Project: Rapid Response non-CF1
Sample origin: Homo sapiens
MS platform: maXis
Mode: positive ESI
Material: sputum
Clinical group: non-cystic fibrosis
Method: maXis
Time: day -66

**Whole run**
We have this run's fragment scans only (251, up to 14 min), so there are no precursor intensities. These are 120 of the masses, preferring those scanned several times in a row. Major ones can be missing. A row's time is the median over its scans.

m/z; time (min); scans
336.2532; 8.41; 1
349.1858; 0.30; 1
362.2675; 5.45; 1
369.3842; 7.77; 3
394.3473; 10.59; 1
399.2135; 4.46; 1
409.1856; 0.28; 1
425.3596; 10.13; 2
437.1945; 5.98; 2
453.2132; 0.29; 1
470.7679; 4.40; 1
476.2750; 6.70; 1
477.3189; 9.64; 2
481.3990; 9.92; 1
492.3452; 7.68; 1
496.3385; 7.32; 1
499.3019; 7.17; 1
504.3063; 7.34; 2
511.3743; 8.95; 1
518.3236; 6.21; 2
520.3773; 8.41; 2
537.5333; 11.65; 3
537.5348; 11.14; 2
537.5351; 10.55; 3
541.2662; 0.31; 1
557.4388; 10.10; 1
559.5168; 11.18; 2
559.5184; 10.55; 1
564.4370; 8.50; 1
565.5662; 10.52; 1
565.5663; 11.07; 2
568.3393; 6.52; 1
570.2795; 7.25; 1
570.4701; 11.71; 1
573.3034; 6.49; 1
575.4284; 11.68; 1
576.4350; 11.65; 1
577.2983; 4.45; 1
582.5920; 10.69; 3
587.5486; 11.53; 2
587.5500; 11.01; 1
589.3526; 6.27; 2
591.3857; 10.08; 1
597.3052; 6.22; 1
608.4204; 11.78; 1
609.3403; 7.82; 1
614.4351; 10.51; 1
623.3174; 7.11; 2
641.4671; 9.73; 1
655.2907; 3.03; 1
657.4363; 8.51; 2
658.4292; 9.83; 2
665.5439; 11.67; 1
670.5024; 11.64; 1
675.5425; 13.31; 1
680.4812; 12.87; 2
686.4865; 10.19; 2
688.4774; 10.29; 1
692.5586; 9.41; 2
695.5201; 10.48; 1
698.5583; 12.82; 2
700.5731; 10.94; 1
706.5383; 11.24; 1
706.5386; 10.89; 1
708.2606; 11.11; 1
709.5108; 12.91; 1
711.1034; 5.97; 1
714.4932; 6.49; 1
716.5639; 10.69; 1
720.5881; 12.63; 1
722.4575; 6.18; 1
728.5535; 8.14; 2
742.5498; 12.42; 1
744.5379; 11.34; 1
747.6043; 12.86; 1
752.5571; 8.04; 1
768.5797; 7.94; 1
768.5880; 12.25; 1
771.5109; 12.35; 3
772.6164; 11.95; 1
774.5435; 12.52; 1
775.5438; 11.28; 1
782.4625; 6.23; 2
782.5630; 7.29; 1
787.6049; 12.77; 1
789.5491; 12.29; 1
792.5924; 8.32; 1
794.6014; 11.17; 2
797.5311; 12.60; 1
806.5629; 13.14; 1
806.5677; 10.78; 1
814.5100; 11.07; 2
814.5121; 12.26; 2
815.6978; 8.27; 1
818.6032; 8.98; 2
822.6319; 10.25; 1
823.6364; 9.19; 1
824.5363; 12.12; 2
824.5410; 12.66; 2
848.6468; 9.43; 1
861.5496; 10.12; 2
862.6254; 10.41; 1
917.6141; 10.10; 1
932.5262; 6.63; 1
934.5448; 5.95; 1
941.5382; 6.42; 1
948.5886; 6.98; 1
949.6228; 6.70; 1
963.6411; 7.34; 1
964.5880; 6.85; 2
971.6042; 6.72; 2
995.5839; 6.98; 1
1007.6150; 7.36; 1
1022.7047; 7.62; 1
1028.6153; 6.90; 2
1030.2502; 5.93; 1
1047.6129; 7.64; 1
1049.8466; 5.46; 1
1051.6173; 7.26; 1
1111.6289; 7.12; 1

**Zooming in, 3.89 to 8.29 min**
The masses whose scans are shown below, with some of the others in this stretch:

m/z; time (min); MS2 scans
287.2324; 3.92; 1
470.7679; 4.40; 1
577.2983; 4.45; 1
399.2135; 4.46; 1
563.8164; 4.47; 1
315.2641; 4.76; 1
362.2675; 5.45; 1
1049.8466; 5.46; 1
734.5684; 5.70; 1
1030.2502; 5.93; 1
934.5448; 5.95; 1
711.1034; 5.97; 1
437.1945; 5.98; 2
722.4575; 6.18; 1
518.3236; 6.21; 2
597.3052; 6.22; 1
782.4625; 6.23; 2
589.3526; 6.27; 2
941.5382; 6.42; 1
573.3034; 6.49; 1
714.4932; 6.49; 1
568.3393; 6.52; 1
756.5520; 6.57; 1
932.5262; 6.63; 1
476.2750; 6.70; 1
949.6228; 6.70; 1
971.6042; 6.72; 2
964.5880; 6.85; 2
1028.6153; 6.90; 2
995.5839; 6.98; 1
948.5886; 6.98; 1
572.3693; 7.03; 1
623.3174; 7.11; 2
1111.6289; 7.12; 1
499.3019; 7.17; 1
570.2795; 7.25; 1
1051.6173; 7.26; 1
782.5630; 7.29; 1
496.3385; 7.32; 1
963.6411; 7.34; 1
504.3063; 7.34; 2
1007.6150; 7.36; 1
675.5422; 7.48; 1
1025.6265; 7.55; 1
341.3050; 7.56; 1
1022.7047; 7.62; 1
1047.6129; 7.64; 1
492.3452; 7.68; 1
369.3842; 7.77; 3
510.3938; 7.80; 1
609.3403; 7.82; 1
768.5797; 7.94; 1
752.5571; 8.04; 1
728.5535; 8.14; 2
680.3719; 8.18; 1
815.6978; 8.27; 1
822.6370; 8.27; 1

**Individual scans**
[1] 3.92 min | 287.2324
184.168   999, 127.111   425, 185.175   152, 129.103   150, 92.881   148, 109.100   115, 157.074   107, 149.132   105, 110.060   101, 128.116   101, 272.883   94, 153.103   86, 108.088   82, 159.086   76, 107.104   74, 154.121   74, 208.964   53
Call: The ion is C15H31N2O3+. Some main peaks are unassigned, so the spectrum may be mixed.

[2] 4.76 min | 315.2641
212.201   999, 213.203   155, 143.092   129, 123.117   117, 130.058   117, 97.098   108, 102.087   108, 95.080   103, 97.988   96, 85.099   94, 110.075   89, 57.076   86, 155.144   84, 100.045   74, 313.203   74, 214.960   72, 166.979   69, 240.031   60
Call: C17H35N2O3+; most likely C17H34N2O3 as [M+H]+. No structure assigned. (p = 0.84).
Annotated peaks: 123.117 C9H15+; 155.144 C10H19O+; 212.201 C13H26NO+
Ranked candidates: 2-[3-(decanoylamino)propyl-dimethylazaniumyl]acetate, CCCCCCCCCC(=O)NCCC[N+](C)(C)CC(=O)[O-] as [M+H]+ (0.46); carboxymethyl-[3-(decanoylamino)propyl]-dimethylazanium, CCCCCCCCCC(=O)NCCC[N+](C)(C)CC(=O)O as [M]+ (0.11); none of these (0.43)

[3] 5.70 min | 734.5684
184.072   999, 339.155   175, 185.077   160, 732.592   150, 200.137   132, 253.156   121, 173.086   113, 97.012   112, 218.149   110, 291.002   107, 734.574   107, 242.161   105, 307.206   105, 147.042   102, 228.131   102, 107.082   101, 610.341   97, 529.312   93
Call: Ion formula probably C40H81NO8P+. (p = 0.55).
Annotated peaks: 253.156 C11H26O4P+; 307.206 C22H27O+; 339.155 C14H28O7P+; 734.574 C40H81NO8P+ (precursor)

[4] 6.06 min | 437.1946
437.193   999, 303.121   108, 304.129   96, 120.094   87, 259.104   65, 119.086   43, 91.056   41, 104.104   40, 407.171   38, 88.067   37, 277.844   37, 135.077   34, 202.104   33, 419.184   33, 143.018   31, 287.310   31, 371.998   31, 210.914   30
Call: Ion formula probably C24H30NaO6+. Another ion of the same compound would help confirm this.

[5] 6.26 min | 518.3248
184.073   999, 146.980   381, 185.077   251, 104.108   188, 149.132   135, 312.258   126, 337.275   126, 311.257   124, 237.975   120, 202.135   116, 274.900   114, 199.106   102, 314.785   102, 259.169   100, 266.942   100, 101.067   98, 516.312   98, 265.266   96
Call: A weak lead: LPC 18:3, C26H48NO7P, [M+H]+. (p = 0.58).
Annotated peaks: 149.132 C11H17+; 259.169 C17H23O2+; 311.257 C19H35O3+; 337.275 C21H37O3+

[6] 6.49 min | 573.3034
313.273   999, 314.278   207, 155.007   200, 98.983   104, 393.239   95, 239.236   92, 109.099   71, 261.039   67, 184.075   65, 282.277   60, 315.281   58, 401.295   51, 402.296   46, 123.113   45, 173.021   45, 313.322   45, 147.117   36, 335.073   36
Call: Likely the lipid LPI 16:0 (C25H49O12P, [M+H]+). (p = 0.85).
Annotated peaks: 98.983 H4O4P+; 173.021 C3H10O6P+; 239.236 C16H31O+; 261.039 C13H9O6+; 313.273 C19H37O3+; 393.239 C19H38O6P+

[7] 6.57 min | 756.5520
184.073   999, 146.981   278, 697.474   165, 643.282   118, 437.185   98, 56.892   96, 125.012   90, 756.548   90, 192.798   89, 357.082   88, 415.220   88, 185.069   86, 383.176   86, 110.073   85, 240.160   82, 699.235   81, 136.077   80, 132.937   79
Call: Likely the lipid PC 34:3 (C42H78NO8P, [M+H]+). (p = 0.75).
Annotated peaks: 240.160 C13H22NO3+; 383.176 C23H28O3P+; 756.548 C42H79NO8P+ (precursor)

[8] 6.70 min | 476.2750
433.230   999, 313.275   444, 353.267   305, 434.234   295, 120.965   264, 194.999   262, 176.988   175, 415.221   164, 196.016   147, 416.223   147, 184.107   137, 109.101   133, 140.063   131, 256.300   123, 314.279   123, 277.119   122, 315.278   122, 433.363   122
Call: Likely the lipid LPE 16:0 (C21H44NO7P, [M+Na]+). (p = 0.75).
Annotated peaks: 109.101 C8H13+; 256.300 C17H38N+; 313.275 C19H37O3+; 353.267 C19H38NaO4+; 415.221 C19H37NaO6P+ loss of C2H7NO; 433.230 C19H39NaO7P+ loss of C2H5N

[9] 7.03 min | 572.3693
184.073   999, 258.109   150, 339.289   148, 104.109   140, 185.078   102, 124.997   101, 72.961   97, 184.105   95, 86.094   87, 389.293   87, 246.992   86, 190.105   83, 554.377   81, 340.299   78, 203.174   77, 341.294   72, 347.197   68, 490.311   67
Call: Ion formula probably C30H55NO7P+. (p = 0.84).
Annotated peaks: 258.109 C8H21NO6P+; 339.289 C21H39O3+; 340.299 C24H38N+; 347.197 C17H32O5P+

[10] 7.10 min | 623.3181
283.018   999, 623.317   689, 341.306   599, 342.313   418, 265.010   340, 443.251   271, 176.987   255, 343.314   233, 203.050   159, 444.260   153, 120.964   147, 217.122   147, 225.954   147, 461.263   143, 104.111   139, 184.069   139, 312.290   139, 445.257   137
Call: Likely the lipid LPI 18:0 (C27H53O12P, [M+Na]+). (p = 0.75).
Annotated peaks: 217.122 C14H17O2+; 283.018 C6H13NaO9P+; 341.306 C21H41O3+; 443.251 C21H41NaO6P+; 461.263 C21H43NaO7P+; 623.317 C27H53NaO12P+ (precursor)

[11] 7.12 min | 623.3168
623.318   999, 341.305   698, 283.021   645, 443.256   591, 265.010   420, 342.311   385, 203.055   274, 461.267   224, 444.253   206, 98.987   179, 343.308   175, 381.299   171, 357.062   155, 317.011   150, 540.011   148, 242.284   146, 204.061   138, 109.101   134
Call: Likely the lipid LPI 18:0 (C27H53O12P, [M+Na]+). (p = 0.75).
Annotated peaks: 109.101 C8H13+; 203.055 C8H11O6+; 341.305 C21H41O3+; 461.267 C23H42O7P+; 623.318 C27H53NaO12P+ (precursor)

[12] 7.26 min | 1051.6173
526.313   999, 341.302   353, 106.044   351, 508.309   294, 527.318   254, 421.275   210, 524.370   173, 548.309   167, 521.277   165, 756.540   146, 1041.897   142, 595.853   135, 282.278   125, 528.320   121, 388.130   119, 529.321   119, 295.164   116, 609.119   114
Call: Ion formula probably C48H97N2O18P2+. Another ion of the same compound would help confirm this. Some main peaks are unassigned, so the spectrum may be mixed.

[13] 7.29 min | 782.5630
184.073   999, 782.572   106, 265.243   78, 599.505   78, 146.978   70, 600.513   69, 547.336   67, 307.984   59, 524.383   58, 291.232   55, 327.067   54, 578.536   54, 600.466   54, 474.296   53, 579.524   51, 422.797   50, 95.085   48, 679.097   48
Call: C44H81NO8P+; most likely C44H80NO8P as [M+H]+. No structure assigned. (p = 0.89).
Annotated peaks: 95.085 C7H11+; 291.232 C19H31O2+; 474.296 C24H45NO6P+; 547.336 C28H52O8P+; 782.572 C44H81NO8P+ (precursor)

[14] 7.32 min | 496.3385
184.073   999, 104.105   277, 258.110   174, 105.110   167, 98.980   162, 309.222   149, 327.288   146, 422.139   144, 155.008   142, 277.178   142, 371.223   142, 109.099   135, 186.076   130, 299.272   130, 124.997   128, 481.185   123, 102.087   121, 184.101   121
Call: Ion formula probably C24H51NO7P+.

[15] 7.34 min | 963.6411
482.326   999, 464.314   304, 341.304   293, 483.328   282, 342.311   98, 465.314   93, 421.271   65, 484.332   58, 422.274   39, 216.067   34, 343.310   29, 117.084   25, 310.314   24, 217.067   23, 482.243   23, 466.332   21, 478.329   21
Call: The ion is C46H97N2O14P2+. (p = 0.95). Class: Glycerophospholipids.
Annotated peaks: 341.304 C21H41O3+

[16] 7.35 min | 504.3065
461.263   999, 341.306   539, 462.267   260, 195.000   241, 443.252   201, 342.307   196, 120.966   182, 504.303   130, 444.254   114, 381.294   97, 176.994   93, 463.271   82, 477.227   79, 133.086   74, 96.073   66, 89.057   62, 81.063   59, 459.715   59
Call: A weak lead: LPE 18:0, C23H48NO7P, [M+Na]+. (p = 0.61).
Annotated peaks: 133.086 C6H13O3+; 341.306 C21H41O3+; 443.252 C21H41NaO6P+ loss of C2H7NO; 461.263 C21H43NaO7P+ loss of C2H5N; 504.303 C23H48NNaO7P+ (precursor)

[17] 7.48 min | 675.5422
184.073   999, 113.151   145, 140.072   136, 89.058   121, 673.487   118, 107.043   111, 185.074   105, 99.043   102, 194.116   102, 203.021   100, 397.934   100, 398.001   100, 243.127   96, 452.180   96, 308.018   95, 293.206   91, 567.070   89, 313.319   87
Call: C37H76N2O6P+; most likely C37H75N2O6P as [M+H]+. No structure assigned. (p = 0.75).
Annotated peaks: 99.043 C5H7O2+; 194.116 C11H16NO2+; 203.021 C6H8N2O4P+; 313.319 C19H41N2O+

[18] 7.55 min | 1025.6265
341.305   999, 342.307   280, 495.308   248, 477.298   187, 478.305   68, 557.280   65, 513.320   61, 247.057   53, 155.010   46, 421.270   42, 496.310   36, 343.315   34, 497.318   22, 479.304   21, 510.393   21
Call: A weak lead: LPG 18:0, C24H49O9P, [2M+H]+. Another ion of the same compound would help confirm this. (p = 0.67).
Annotated peaks: 155.010 C3H8O5P+; 247.057 C6H16O8P+; 341.305 C21H41O3+; 421.270 C21H42O6P+

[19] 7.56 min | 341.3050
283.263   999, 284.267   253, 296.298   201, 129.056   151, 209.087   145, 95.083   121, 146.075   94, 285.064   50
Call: Ion formula probably C21H41O3+. (p = 0.69).
Annotated peaks: 283.263 C18H35O2+ loss of C3H6O

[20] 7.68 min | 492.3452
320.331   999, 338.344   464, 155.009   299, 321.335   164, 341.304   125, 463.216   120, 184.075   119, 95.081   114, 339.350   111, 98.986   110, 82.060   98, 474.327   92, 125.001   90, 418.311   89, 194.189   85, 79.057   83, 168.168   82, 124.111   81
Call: A weak lead: LPE O-20:2, C25H50NO6P, [M+H]+. (p = 0.58).
Annotated peaks: 124.111 C8H14N+; 155.009 C3H8O5P+; 320.331 C22H42N+; 341.304 C21H41O3+

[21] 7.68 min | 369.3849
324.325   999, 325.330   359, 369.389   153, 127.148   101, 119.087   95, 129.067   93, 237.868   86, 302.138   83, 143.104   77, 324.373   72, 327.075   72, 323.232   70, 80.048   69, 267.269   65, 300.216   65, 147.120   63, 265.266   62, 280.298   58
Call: Ion formula probably C23H49N2O+. (p = 0.63).
Annotated peaks: 127.148 C9H19+; 267.269 C18H35O+; 280.298 C19H38N+ loss of C4H11NO; 324.325 C21H42NO+ loss of C2H7N
Ranked candidates for C23H48N2O [M+H]+: Stearamidopropyl dimethylamine, CCCCCCCCCCCCCCCCCC(=O)NCCCN(C)C (0.38); N-[3-(dimethylamino)propyl]-16-methylheptadecanamide, CC(C)CCCCCCCCCCCCCCC(=O)NCCCN(C)C (0.06); none of these (0.56)

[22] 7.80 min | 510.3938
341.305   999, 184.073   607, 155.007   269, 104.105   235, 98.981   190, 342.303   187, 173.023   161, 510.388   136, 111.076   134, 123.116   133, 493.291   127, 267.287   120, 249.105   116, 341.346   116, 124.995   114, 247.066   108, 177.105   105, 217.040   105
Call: Ion formula probably C26H57NO6P+. (p = 0.76).
Annotated peaks: 123.116 C9H15+; 341.305 C21H41O3+; 510.388 C26H57NO6P+ (precursor)

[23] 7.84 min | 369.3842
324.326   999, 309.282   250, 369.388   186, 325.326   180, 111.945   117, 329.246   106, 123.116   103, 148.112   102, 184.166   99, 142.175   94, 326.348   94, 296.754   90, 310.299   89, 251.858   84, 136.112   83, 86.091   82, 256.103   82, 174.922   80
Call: Ion formula probably C23H49N2O+. (p = 0.51).
Annotated peaks: 123.116 C9H15+; 136.112 C9H14N+; 324.326 C21H42NO+ loss of C2H7N; 369.388 C23H49N2O+ (precursor)
Ranked candidates for C23H48N2O [M+H]+: Stearamidopropyl dimethylamine, CCCCCCCCCCCCCCCCCC(=O)NCCCN(C)C (0.32); N-[3-(dimethylamino)propyl]-16-methylheptadecanamide, CC(C)CCCCCCCCCCCCCCC(=O)NCCCN(C)C (0.08); N-[1-(dimethylamino)propan-2-yl]octadecanamide, CCCCCCCCCCCCCCCCCC(=O)NC(C)CN(C)C (0.04); none of these (0.56)

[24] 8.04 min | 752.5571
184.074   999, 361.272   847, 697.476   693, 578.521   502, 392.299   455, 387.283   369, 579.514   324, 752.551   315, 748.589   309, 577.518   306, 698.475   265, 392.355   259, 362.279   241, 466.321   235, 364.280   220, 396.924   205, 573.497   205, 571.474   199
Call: Ion formula probably C43H79NO7P+. (p = 0.75).
Annotated peaks: 361.272 C23H37O3+; 362.279 C19H41NO3P+; 466.321 C27H47O4P+•; 577.518 C37H69O4+; 752.551 C43H79NO7P+ (precursor)

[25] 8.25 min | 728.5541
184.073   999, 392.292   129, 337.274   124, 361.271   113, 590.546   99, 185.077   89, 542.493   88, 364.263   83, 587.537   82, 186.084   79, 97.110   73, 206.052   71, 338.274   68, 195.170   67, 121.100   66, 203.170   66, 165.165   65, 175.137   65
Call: Ion formula probably C41H79NO7P+. (p = 0.58).
Annotated peaks: 337.274 C21H37O3+; 364.263 C25H34NO+; 542.493 C36H64NO2+; 587.537 C39H71O3+; 590.546 C38H72NO3+

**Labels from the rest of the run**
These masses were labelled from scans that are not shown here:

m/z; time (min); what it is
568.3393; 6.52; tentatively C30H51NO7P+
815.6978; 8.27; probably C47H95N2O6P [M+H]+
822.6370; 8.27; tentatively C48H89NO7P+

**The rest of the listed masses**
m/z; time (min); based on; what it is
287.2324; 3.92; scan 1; probably C15H31N2O3+ (the spectrum may be mixed)
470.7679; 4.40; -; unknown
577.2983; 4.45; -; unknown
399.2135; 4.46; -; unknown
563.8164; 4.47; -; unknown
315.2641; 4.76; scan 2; probably C17H34N2O3 [M+H]+
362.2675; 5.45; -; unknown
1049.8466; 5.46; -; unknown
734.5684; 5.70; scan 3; tentatively C40H81NO8P+
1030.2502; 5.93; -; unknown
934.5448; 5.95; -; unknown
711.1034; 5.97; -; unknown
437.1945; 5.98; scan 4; tentatively C24H30NaO6+
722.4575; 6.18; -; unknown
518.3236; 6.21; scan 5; tentatively LPC 18:3, C26H48NO7P [M+H]+
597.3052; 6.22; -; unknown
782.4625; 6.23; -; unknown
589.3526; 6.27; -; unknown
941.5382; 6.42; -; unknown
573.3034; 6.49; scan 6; likely LPI 16:0, C25H49O12P [M+H]+
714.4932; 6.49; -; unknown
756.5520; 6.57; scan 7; likely PC 34:3, C42H78NO8P [M+H]+
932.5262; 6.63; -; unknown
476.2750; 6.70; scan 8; likely LPE 16:0, C21H44NO7P [M+Na]+
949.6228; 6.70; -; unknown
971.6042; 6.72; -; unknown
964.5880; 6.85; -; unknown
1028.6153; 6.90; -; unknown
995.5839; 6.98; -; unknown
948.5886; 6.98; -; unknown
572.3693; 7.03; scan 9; tentatively C30H55NO7P+
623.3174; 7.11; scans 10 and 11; likely LPI 18:0, C27H53O12P [M+Na]+
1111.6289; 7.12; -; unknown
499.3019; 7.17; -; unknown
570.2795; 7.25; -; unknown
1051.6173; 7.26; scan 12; tentatively C48H97N2O18P2+ (the spectrum may be mixed)
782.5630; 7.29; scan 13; probably C44H80NO8P [M+H]+
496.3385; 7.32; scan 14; tentatively C24H51NO7P+
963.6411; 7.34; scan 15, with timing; probably [2M+H]+ of the molecule that gives 504.3063 (tentatively LPE 18:0)
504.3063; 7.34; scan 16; tentatively LPE 18:0, C23H48NO7P [M+Na]+
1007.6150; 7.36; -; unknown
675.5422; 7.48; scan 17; probably C37H75N2O6P [M+H]+
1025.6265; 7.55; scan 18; tentatively LPG 18:0, C24H49O9P [2M+H]+
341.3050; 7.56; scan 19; tentatively C21H41O3+
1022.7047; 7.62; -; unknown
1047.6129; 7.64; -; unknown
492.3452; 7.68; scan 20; tentatively LPE O-20:2, C25H50NO6P [M+H]+
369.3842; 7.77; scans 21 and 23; tentatively C23H49N2O+
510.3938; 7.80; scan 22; tentatively C26H57NO6P+
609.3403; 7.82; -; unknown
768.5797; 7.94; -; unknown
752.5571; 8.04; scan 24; tentatively C43H79NO7P+
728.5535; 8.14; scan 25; tentatively C41H79NO7P+
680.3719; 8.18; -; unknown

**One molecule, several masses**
- At 7.34 min, 2 masses probably come from one molecule, tentatively LPE 18:0 (C23H48NO7P): 504.3063 [M+Na]+ and 963.6411 [2M+H]+.